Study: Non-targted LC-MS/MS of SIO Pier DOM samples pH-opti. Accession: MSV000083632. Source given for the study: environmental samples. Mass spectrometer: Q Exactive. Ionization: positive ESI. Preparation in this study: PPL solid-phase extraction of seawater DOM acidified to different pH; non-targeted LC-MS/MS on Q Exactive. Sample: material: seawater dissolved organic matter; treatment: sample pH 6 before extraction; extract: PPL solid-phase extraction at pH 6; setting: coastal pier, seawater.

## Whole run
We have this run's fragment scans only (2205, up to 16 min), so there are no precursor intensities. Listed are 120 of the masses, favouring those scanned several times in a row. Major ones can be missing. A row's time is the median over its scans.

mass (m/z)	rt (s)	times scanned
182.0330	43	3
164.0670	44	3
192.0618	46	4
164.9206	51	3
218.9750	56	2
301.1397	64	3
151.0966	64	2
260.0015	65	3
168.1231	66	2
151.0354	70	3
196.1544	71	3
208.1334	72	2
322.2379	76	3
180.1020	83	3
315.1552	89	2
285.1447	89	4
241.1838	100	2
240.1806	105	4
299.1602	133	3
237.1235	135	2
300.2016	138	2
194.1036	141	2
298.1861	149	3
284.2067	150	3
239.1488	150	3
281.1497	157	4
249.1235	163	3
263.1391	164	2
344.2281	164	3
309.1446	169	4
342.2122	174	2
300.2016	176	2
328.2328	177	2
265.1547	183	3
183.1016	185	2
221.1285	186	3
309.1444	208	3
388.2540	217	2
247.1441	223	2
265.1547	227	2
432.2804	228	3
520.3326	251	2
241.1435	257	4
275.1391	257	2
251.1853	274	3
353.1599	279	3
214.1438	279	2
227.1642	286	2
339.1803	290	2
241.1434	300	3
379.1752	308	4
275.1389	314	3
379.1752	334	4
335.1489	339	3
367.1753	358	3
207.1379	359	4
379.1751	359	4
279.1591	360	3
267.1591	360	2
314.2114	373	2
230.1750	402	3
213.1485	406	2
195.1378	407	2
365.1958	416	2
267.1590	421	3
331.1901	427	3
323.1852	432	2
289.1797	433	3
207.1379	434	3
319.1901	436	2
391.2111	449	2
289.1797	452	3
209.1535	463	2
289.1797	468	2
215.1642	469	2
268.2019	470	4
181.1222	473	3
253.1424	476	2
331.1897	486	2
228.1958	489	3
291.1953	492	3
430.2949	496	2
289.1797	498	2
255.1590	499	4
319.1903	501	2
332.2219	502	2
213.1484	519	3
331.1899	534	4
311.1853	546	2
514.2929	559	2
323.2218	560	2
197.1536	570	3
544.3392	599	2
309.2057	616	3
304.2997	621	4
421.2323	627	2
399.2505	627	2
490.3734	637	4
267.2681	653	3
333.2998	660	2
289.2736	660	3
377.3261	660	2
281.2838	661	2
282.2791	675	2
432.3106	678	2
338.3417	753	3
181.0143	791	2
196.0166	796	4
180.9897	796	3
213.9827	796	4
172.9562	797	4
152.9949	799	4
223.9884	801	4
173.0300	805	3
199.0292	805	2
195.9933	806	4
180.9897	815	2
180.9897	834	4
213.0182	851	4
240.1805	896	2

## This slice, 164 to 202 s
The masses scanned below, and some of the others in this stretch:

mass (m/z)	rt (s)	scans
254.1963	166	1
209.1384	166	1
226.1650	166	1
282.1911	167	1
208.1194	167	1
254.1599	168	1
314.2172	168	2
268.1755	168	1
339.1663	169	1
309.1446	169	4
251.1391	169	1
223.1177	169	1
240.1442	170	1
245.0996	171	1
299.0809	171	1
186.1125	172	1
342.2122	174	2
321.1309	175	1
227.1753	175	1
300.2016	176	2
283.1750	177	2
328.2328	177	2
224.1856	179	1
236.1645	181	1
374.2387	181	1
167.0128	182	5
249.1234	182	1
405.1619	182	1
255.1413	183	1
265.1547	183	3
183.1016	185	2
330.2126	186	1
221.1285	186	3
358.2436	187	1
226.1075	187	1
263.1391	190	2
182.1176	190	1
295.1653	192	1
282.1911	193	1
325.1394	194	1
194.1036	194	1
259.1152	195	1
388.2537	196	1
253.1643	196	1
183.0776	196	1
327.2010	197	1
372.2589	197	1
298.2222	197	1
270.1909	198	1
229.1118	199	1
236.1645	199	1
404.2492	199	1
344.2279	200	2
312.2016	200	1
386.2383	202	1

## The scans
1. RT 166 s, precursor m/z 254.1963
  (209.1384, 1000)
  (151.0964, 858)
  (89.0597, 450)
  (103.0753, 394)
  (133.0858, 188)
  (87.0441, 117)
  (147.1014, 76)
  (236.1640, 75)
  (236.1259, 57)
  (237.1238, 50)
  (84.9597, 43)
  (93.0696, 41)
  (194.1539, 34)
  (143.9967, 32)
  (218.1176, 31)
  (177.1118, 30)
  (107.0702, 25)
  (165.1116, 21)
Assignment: Ion formula probably C11H28NO5+.
Peaks: 209.1384 C9H21O5+ loss of C2H7N; 151.0964 C6H15O4+; 133.0858 C6H13O3+; 103.0753 C5H11O2+; 93.0696 C7H9+; 89.0597 C4H9O2+; 87.0441 C4H7O2+

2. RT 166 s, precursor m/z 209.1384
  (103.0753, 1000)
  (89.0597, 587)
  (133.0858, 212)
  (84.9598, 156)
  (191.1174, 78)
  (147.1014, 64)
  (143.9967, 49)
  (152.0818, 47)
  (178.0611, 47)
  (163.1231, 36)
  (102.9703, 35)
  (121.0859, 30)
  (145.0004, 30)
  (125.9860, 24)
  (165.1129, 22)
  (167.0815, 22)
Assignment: Tentatively COCCOCCOCCOCCO (C9H20O5, [M+H]+). This scan alone may not settle the call.
Peaks: 147.1014 C7H15O3+ loss of C2H6O2; 133.0858 C6H13O3+ loss of C3H8O2; 103.0753 C5H11O2+; 89.0597 C4H9O2+
Structure candidates for C9H20O5 [M+H]+, most likely first: 0.67 COCCOCCOCCOCCO; 0.33 not listed

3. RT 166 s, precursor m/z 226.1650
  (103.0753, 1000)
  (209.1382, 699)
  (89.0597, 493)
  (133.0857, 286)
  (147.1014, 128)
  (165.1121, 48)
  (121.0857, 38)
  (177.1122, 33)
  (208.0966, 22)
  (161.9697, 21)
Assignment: Appears at about the same time as scan 2, and together they fit one molecule, C9H20O5, as [M+H]+ there and [M+NH4]+ here. [M+NH4]+ of C9H20O5, probably COCCOCCOCCOCCO.
Peaks: 209.1382 C9H21O5+ loss of NH3; 165.1121 C7H17O4+ loss of C2H7NO; 147.1014 C7H15O3+; 133.0857 C6H13O3+; 103.0753 C5H11O2+; 89.0597 C4H9O2+
Structure candidates for C9H20O5 [M+NH4]+, most likely first: 0.81 COCCOCCOCCOCCO; 0.19 not listed

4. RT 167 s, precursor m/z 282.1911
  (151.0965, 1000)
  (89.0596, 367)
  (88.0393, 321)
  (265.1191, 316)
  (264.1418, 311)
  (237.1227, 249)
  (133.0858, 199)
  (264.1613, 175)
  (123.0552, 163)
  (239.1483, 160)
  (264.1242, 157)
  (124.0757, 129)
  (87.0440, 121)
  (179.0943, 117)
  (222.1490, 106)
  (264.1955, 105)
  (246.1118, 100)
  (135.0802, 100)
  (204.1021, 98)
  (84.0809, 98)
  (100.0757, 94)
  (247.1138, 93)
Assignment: Ion formula probably C12H28NO6+. Another ion of the same compound would help confirm this.
Peaks: 239.1483 C10H23O6+ loss of C2H5N; 151.0965 C6H15O4+; 135.0802 C9H11O+; 133.0858 C6H13O3+; 124.0757 C7H10NO+; 100.0757 C5H10NO+; 89.0596 C4H9O2+; 88.0393 C3H6NO2+; 87.0440 C4H7O2+; 84.0809 C5H10N+

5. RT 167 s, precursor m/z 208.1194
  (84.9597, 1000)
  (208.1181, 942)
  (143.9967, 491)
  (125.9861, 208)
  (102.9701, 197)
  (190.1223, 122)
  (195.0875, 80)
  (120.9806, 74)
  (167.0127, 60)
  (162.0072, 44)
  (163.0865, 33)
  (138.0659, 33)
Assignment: Ion formula probably C9H14N5O+. The call may need more than this one scan. Some main peaks are unassigned, so the spectrum may be mixed.

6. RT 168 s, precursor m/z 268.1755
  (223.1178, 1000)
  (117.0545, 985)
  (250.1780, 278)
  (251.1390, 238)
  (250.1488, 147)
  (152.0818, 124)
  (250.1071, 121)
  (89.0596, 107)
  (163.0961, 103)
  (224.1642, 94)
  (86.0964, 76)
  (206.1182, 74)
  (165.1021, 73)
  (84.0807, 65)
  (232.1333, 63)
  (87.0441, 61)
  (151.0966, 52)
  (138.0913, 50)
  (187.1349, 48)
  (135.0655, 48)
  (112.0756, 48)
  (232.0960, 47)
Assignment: C11H26NO6+; most likely C11H22O6 as [M+NH4]+. No structure assigned. This scan alone may not settle the call.
Peaks: 223.1178 C9H19O6+ loss of C2H7N; 163.0961 C7H15O4+; 151.0966 C6H15O4+; 135.0655 C5H11O4+; 117.0545 C5H9O3+; 89.0596 C4H9O2+; 87.0441 C4H7O2+

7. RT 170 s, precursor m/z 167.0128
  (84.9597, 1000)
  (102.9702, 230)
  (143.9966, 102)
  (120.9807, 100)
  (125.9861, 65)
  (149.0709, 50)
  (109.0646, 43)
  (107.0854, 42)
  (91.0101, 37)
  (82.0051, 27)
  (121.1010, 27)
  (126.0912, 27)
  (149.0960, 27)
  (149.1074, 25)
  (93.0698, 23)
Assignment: Reads as inorganic or metal-containing ion.

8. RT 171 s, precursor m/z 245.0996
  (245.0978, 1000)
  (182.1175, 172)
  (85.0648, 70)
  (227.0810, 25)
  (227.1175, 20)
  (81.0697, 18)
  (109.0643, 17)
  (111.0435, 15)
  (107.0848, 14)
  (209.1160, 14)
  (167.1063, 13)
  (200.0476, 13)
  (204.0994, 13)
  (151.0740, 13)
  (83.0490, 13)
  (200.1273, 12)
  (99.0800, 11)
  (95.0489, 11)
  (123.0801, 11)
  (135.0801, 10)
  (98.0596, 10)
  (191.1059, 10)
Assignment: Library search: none. Formula: undetermined. Low-mass fragments fit 135.0801 C9H11O+, 111.0435 C6H7O2+, 109.0643 C7H9O+, 99.0800 C6H11O+, 98.0596 C5H8NO+, 95.0489 C6H7O+, 85.0648 C5H9O+, 83.0490 C5H7O+, 81.0697 C6H9+.

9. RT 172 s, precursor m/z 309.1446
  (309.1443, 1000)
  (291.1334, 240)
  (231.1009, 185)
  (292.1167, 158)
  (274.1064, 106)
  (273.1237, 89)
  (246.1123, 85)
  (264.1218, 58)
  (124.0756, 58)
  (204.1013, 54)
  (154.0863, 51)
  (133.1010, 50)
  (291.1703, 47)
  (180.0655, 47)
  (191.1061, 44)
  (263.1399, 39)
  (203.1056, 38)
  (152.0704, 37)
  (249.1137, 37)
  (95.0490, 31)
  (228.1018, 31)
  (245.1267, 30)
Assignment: Composition C15H21N2O5+; not identified further.
Peaks: 309.1443 precursor; 292.1167 C15H18NO5+ loss of NH3; 291.1334 C15H19N2O4+ loss of H2O; 274.1064 C15H16NO4+ loss of H2O + NH3; 273.1237 C15H17N2O3+ loss of 2 H2O; 246.1123 C14H16NO3+ loss of CH5NO2; 231.1009 C14H15O3+ loss of CH6N2O2; 228.1018 C14H14NO2+; 204.1013 C12H14NO2+; 203.1056 C13H15O2+; 191.1061 C12H15O2+; 180.0655 C9H10NO3+; 154.0863 C8H12NO2+; 152.0704 C8H10NO2+; 133.1010 C10H13+; 124.0756 C7H10NO+; 95.0490 C6H7O+

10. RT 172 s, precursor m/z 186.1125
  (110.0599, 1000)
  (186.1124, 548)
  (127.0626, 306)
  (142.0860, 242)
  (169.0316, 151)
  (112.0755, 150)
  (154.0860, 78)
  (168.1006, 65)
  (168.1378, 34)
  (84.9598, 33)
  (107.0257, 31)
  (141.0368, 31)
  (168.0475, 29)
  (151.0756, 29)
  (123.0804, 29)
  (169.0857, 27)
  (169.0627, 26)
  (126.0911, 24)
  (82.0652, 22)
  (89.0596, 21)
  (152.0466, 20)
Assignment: Composition C9H16NO3+; not identified further.
Peaks: 186.1124 precursor; 154.0860 C8H12NO2+ loss of CH4O; 142.0860 C7H12NO2+ loss of C2H4O; 112.0755 C6H10NO+ loss of C3H6O2; 110.0599 C6H8NO+ loss of C3H8O2

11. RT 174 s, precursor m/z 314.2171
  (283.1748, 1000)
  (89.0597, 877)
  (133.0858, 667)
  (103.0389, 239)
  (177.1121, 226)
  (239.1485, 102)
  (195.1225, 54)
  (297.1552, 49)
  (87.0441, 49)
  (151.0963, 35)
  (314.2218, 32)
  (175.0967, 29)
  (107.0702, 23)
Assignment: C13H32NO7+; most likely C13H28O7 as [M+NH4]+. No structure assigned.
Peaks: 283.1748 C12H27O7+ loss of CH5N; 239.1485 C10H23O6+ loss of C3H9NO; 195.1225 C8H19O5+; 133.0858 C6H13O3+; 103.0389 C4H7O3+; 89.0597 C4H9O2+; 87.0441 C4H7O2+
Structure candidates for C13H28O7 [M+NH4]+, most likely first: 0.46 hexaethylene glycol monomethyl ether, COCCOCCOCCOCCOCCOCCO; 0.54 not listed

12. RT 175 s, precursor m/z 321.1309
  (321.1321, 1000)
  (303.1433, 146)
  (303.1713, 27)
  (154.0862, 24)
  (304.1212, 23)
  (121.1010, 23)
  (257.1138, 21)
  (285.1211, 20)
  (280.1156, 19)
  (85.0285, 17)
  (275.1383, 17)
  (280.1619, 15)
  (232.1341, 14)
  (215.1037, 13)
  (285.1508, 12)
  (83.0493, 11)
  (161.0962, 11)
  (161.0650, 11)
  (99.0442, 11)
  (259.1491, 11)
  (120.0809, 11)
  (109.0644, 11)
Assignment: Composition C12H26KO7+; not identified further. Another ion of the same compound would help confirm this.

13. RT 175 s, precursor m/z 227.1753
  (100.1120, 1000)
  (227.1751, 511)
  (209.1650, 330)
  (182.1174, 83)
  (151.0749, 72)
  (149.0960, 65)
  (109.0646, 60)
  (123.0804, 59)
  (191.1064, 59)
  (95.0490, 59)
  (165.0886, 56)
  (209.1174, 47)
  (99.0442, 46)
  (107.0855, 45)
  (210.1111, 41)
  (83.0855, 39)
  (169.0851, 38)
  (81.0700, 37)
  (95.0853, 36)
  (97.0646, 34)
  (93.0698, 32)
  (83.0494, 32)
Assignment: Ion formula probably C12H23N2O2+.
Peaks: 227.1751 precursor; 209.1650 C12H21N2O+ loss of H2O; 182.1174 C10H16NO2+ loss of C2H7N; 149.0960 C10H13O+; 123.0804 C8H11O+; 109.0646 C7H9O+; 107.0855 C8H11+; 100.1120 C6H14N+; 99.0442 C5H7O2+; 95.0490 C6H7O+

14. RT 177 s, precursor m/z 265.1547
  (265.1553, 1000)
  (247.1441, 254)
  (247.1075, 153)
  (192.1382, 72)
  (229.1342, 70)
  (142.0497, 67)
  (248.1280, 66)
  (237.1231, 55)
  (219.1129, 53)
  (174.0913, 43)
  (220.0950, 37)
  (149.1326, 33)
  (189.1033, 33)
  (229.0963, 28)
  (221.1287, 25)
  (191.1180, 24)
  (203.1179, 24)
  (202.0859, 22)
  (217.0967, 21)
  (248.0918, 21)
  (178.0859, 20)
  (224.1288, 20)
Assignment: Composition C14H21N2O3+; not identified further.
Peaks: 265.1553 precursor; 248.1280 C14H18NO3+ loss of NH3; 247.1441 C14H19N2O2+ loss of H2O; 237.1231 C12H17N2O3+ loss of C2H4; 229.1342 C14H17N2O+ loss of 2 H2O; 224.1288 C12H18NO3+ loss of C2H3N; 221.1287 C12H17N2O2+ loss of C2H4O; 219.1129 C12H15N2O2+ loss of C2H6O; 217.0967 C12H13N2O2+; 203.1179 C12H15N2O+ loss of C2H6O2; 202.0859 C12H12NO2+; 192.1382 C12H18NO+ loss of C2H3NO2; 191.1180 C11H15N2O+ loss of C3H6O2; 178.0859 C10H12NO2+ loss of C4H9NO; 174.0913 C11H12NO+ loss of C3H9NO2; 149.1326 C11H17+; 142.0497 C6H8NO3+

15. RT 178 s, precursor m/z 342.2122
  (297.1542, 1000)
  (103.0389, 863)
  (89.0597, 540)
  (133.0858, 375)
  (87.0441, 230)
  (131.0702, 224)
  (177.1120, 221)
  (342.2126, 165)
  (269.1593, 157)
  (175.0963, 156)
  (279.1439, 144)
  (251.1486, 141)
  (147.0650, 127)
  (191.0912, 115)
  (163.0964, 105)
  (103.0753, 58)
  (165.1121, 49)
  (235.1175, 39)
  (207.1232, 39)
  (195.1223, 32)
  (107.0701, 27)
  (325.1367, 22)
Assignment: Tentatively CCOC(=O)COCCOCCOCCOCCOCCO or a related isomer (C14H28O8, [M+NH4]+).
Peaks: 342.2126 precursor; 297.1542 C12H25O8+ loss of C2H7N; 279.1439 C12H23O7+; 269.1593 C11H25O7+ loss of C3H7NO; 251.1486 C11H23O6+ loss of C3H9NO2; 177.1120 C8H17O4+; 175.0963 C8H15O4+; 165.1121 C7H17O4+; 163.0964 C7H15O4+; 147.0650 C6H11O4+; 133.0858 C6H13O3+; 131.0702 C6H11O3+; 103.0753 C5H11O2+; 103.0389 C4H7O3+; 89.0597 C4H9O2+; 87.0441 C4H7O2+
Structure candidates for C14H28O8 [M+NH4]+, most likely first: 0.42 CCOC(=O)COCCOCCOCCOCCOCCO; 0.58 not listed

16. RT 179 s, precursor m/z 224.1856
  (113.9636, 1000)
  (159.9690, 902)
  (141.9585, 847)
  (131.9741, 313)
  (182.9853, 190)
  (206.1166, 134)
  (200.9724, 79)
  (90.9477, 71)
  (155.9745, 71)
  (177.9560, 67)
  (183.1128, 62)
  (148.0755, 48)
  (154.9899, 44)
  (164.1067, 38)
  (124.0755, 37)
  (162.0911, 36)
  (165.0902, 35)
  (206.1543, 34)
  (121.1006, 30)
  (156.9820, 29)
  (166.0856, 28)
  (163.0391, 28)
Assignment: Composition C10H26NO4+; not identified further. Some main peaks are unassigned, so the spectrum may be mixed.

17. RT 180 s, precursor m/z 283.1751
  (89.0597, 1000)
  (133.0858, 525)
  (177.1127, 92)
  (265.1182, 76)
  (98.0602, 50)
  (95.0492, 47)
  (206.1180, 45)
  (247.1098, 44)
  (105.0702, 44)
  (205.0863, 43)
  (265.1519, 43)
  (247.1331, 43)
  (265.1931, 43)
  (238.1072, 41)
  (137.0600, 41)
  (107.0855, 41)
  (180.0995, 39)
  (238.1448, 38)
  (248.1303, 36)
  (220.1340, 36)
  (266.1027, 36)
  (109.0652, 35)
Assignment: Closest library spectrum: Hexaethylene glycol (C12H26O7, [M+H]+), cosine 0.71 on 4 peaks; too weak to name it. Formula candidates: C12H27O7+ 0.75. Top candidate: [M+H]+ of C12H26O7. Under C12H27O7+: assigned ions: 177.1127 C8H17O4+, 137.0600 C8H9O2+, 133.0858 C6H13O3+, 107.0855 C8H11+, 105.0702 C8H9+, 95.0492 C6H7O+, 89.0597 C4H9O2+.

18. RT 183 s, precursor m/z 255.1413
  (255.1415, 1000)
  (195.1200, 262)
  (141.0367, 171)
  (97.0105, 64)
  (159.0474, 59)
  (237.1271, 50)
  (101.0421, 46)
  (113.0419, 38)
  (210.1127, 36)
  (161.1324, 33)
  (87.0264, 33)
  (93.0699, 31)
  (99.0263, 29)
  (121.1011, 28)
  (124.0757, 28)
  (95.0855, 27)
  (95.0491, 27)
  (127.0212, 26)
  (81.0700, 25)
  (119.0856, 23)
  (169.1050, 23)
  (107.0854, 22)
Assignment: Composition C14H23O2S+; not identified further.
Peaks: 255.1415 precursor; 195.1200 C12H19S+ loss of C2H4O2; 169.1050 C10H17S+ loss of C4H6O2; 161.1324 C12H17+ loss of C2H6O2S; 159.0474 C7H11O2S+ loss of C7H12; 141.0367 C7H9OS+; 127.0212 C6H7OS+; 121.1011 C9H13+; 119.0856 C9H11+; 113.0419 C6H9S+; 107.0854 C8H11+; 101.0421 C5H9S+; 99.0263 C5H7S+; 97.0105 C5H5S+; 95.0855 C7H11+; 95.0491 C6H7O+; 93.0699 C7H9+; 87.0264 C4H7S+; 81.0700 C6H9+

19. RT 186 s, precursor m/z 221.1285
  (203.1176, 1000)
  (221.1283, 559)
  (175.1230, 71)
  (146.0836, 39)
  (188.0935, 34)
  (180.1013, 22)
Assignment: C12H17N2O2+; most likely C12H16N2O2 as [M+H]+. No structure assigned.
Peaks: 221.1283 precursor; 203.1176 C12H15N2O+ loss of H2O; 175.1230 C11H15N2+ loss of CH2O2

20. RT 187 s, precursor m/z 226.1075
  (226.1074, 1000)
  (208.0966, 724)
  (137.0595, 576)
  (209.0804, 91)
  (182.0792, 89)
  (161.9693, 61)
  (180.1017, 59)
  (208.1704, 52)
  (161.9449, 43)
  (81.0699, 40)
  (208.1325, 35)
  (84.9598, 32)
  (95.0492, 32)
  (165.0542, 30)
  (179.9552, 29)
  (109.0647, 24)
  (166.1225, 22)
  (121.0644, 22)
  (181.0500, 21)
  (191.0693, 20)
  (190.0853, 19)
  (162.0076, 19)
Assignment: C11H16NO4+; most likely C11H15NO4 as [M+H]+. No structure assigned.
Peaks: 226.1074 precursor; 209.0804 C11H13O4+ loss of NH3; 208.0966 C11H14NO3+ loss of H2O; 180.1017 C10H14NO2+ loss of CH2O2; 165.0542 C9H9O3+ loss of C2H7NO; 137.0595 C8H9O2+ loss of C3H7NO2; 95.0492 C6H7O+; 81.0699 C6H9+

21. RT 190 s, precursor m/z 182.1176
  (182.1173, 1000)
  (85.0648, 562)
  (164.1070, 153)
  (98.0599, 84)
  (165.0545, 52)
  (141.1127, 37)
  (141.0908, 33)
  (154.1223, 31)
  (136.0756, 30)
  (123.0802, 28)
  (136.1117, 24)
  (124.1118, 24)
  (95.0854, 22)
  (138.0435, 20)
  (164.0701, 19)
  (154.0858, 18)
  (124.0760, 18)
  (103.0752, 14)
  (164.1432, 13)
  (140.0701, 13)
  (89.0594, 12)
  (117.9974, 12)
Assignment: Composition C10H16NO2+; not identified further.
Peaks: 182.1173 precursor; 164.1070 C10H14NO+ loss of H2O; 154.1223 C9H16NO+ loss of CO; 141.0908 C8H13O2+ loss of C2H3N; 136.1117 C9H14N+ loss of CH2O2; 136.0756 C8H10NO+ loss of C2H6O; 124.1118 C8H14N+ loss of C2H2O2; 123.0802 C8H11O+ loss of C2H5NO; 98.0599 C5H8NO+ loss of C5H8O; 85.0648 C5H9O+ loss of C5H7NO

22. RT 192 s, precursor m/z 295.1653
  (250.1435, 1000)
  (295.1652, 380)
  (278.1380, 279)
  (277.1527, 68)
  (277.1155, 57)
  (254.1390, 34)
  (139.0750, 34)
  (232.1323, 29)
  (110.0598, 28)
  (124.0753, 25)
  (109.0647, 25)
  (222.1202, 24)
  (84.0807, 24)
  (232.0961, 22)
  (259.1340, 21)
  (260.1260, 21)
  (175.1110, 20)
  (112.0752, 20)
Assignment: Composition C15H23N2O4+; not identified further.
Peaks: 295.1652 precursor; 278.1380 C15H20NO4+ loss of NH3; 250.1435 C14H20NO3+ loss of CH3NO

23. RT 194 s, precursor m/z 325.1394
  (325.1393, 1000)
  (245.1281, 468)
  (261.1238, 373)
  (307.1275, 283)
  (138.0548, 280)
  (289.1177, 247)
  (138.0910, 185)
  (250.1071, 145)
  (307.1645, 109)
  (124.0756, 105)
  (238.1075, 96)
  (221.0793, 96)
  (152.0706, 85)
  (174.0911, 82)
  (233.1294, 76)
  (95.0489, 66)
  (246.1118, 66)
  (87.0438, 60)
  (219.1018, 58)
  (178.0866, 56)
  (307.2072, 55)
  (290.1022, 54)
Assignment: Composition C15H21N2O6+; not identified further.
Peaks: 325.1393 precursor; 290.1022 C15H16NO5+ loss of H2O + NH3; 289.1177 C15H17N2O4+ loss of 2 H2O; 261.1238 C14H17N2O3+ loss of CH2O2 + H2O; 250.1071 C13H16NO4+ loss of C2H5NO2; 246.1118 C14H16NO3+ loss of CH5NO3; 245.1281 C14H17N2O2+ loss of CH4O4; 238.1075 C12H16NO4+ loss of C3H5NO2; 219.1018 C13H15O3+; 178.0866 C10H12NO2+; 174.0911 C11H12NO+; 152.0706 C8H10NO2+; 138.0910 C8H12NO+; 138.0548 C7H8NO2+; 124.0756 C7H10NO+; 95.0489 C6H7O+; 87.0438 C4H7O2+

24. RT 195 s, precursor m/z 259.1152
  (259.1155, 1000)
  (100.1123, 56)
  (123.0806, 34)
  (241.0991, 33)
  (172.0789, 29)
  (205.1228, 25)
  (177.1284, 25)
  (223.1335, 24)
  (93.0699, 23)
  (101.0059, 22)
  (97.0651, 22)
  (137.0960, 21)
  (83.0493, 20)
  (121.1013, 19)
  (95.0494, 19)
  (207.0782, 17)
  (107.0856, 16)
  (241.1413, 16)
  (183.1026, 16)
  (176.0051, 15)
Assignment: Composition C10H20NaO6+; not identified further. Another ion of the same compound would help confirm this.

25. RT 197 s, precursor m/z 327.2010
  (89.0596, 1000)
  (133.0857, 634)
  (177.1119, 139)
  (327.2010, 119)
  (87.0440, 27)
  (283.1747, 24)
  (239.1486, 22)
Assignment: Composition C14H31O8+; not identified further.
Peaks: 327.2010 precursor; 177.1119 C8H17O4+; 133.0857 C6H13O3+; 89.0596 C4H9O2+

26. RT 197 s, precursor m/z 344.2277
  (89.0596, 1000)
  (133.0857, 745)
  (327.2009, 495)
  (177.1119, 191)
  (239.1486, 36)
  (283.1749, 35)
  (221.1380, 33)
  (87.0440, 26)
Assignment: [M+NH4]+ of C14H30O8: heptaethylene glycol, OCCOCCOCCOCCOCCOCCOCCO. Likely class: Organooxygen compounds.
Peaks: 327.2009 C14H31O8+ loss of NH3; 177.1119 C8H17O4+; 133.0857 C6H13O3+; 89.0596 C4H9O2+
Structure candidates for C14H30O8 [M+NH4]+, most likely first: 0.96 heptaethylene glycol, OCCOCCOCCOCCOCCOCCOCCO; 0.04 not listed

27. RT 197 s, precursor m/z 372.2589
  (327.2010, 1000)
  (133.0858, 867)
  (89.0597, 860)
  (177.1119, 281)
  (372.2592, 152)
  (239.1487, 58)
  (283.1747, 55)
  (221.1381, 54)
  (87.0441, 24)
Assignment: C16H38NO8+; most likely C16H34O8 as [M+NH4]+. No structure assigned. Likely class: Organooxygen compounds.
Peaks: 372.2592 precursor; 327.2010 C14H31O8+ loss of C2H7N; 283.1747 C12H27O7+ loss of C4H11NO; 239.1487 C10H23O6+; 177.1119 C8H17O4+; 133.0858 C6H13O3+; 89.0597 C4H9O2+
Structure candidates for C16H34O8 [M+NH4]+, most likely first: 0.20 CCOCCOCCOCCOCCOCCOCCOCCO; 0.80 not listed

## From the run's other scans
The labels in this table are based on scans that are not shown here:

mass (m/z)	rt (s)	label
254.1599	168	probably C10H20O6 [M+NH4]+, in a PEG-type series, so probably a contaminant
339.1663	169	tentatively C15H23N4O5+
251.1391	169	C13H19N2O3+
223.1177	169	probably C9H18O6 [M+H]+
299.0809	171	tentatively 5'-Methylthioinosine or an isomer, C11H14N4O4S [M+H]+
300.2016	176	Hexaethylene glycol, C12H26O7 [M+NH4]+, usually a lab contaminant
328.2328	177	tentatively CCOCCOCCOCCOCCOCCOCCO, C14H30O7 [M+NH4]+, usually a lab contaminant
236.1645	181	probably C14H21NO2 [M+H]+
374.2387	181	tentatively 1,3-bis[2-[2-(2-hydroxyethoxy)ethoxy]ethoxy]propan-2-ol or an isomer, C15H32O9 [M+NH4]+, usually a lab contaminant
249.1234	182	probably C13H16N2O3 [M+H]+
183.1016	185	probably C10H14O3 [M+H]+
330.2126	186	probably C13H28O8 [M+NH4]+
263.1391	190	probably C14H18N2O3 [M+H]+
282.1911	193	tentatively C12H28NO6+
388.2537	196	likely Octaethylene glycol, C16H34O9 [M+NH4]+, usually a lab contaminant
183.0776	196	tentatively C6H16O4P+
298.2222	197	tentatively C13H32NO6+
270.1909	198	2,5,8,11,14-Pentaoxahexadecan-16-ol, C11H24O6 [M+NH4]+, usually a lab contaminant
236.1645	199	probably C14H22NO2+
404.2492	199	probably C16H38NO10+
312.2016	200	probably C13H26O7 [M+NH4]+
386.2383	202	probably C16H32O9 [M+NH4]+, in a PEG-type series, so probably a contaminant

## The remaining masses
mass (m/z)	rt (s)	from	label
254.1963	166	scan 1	tentatively C11H28NO5+
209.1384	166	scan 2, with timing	probably [M+H]+ of the molecule that gives 226.1650 (likely COCCOCCOCCOCCO), usually a lab contaminant
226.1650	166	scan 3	likely COCCOCCOCCOCCO, C9H20O5 [M+NH4]+, usually a lab contaminant
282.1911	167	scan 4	tentatively C12H28NO6+
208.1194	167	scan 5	tentatively C9H14N5O+ (the spectrum may be mixed)
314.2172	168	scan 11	probably C13H28O7 [M+NH4]+, in a PEG-type series, so probably a contaminant
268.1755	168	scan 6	probably C11H22O6 [M+NH4]+
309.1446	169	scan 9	C15H21N2O5+
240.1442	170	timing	probably [M+NH4]+ of the molecule that gives 223.1177 (C9H18O6)
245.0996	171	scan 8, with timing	probably [M+Na]+ of the molecule that gives 223.1177 (C9H18O6)
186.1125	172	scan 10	C9H16NO3+
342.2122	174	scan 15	tentatively CCOC(=O)COCCOCCOCCOCCOCCO or an isomer, C14H28O8 [M+NH4]+, usually a lab contaminant
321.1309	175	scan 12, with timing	probably [M+K]+ of the molecule that gives 300.2016 (Hexaethylene glycol), usually a lab contaminant
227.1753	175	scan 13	tentatively C12H23N2O2+
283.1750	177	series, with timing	probably [M+H]+ of the molecule that gives 300.2016 (Hexaethylene glycol), usually a lab contaminant
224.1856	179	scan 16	probably C10H26NO4+ (the spectrum may be mixed)
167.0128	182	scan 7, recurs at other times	probably an inorganic or metal-containing ion (perhaps background, or a peak's tail)
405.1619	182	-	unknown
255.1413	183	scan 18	C14H23O2S+
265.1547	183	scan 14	C14H21N2O3+
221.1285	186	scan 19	probably C12H16N2O2 [M+H]+
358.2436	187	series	likely an ethoxylated polymer, one of a series with steps of C2H4O
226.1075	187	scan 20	probably C11H15NO4 [M+H]+
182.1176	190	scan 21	C10H16NO2+
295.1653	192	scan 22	C15H23N2O4+
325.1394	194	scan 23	C15H21N2O6+
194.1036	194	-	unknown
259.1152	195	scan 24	probably C10H20NaO6+
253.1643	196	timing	probably [M+H]+ of the molecule that gives 270.1909 (2,5,8,11,14-Pentaoxahexadecan-16-ol), usually a lab contaminant
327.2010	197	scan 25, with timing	probably [M+H]+ of the molecule that gives 344.2279 (heptaethylene glycol), usually a lab contaminant
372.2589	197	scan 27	probably C16H34O8 [M+NH4]+, in a PEG-type series, so probably a contaminant
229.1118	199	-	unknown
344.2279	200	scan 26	heptaethylene glycol, C14H30O8 [M+NH4]+, usually a lab contaminant

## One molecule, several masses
- At 166 s, 2 masses probably come from one molecule, likely COCCOCCOCCOCCO (C9H20O5), usually a lab contaminant: 226.1650 [M+NH4]+ and 209.1384 [M+H]+.
- At 169 s, 3 masses probably come from one molecule, C9H18O6: 223.1177 [M+H]+, 245.0996 [M+Na]+ and 240.1442 [M+NH4]+.
- At 176 s, 3 masses probably come from one molecule, Hexaethylene glycol (C12H26O7), usually a lab contaminant: 300.2016 [M+NH4]+, 283.1750 [M+H]+ and 321.1309 [M+K]+.
- At 198 s, 2 masses probably come from one molecule, 2,5,8,11,14-Pentaoxahexadecan-16-ol (C11H24O6), usually a lab contaminant: 270.1909 [M+NH4]+ and 253.1643 [M+H]+.
- At 200 s, 2 masses probably come from one molecule, heptaethylene glycol (C14H30O8), usually a lab contaminant: 344.2279 [M+NH4]+ and 327.2010 [M+H]+.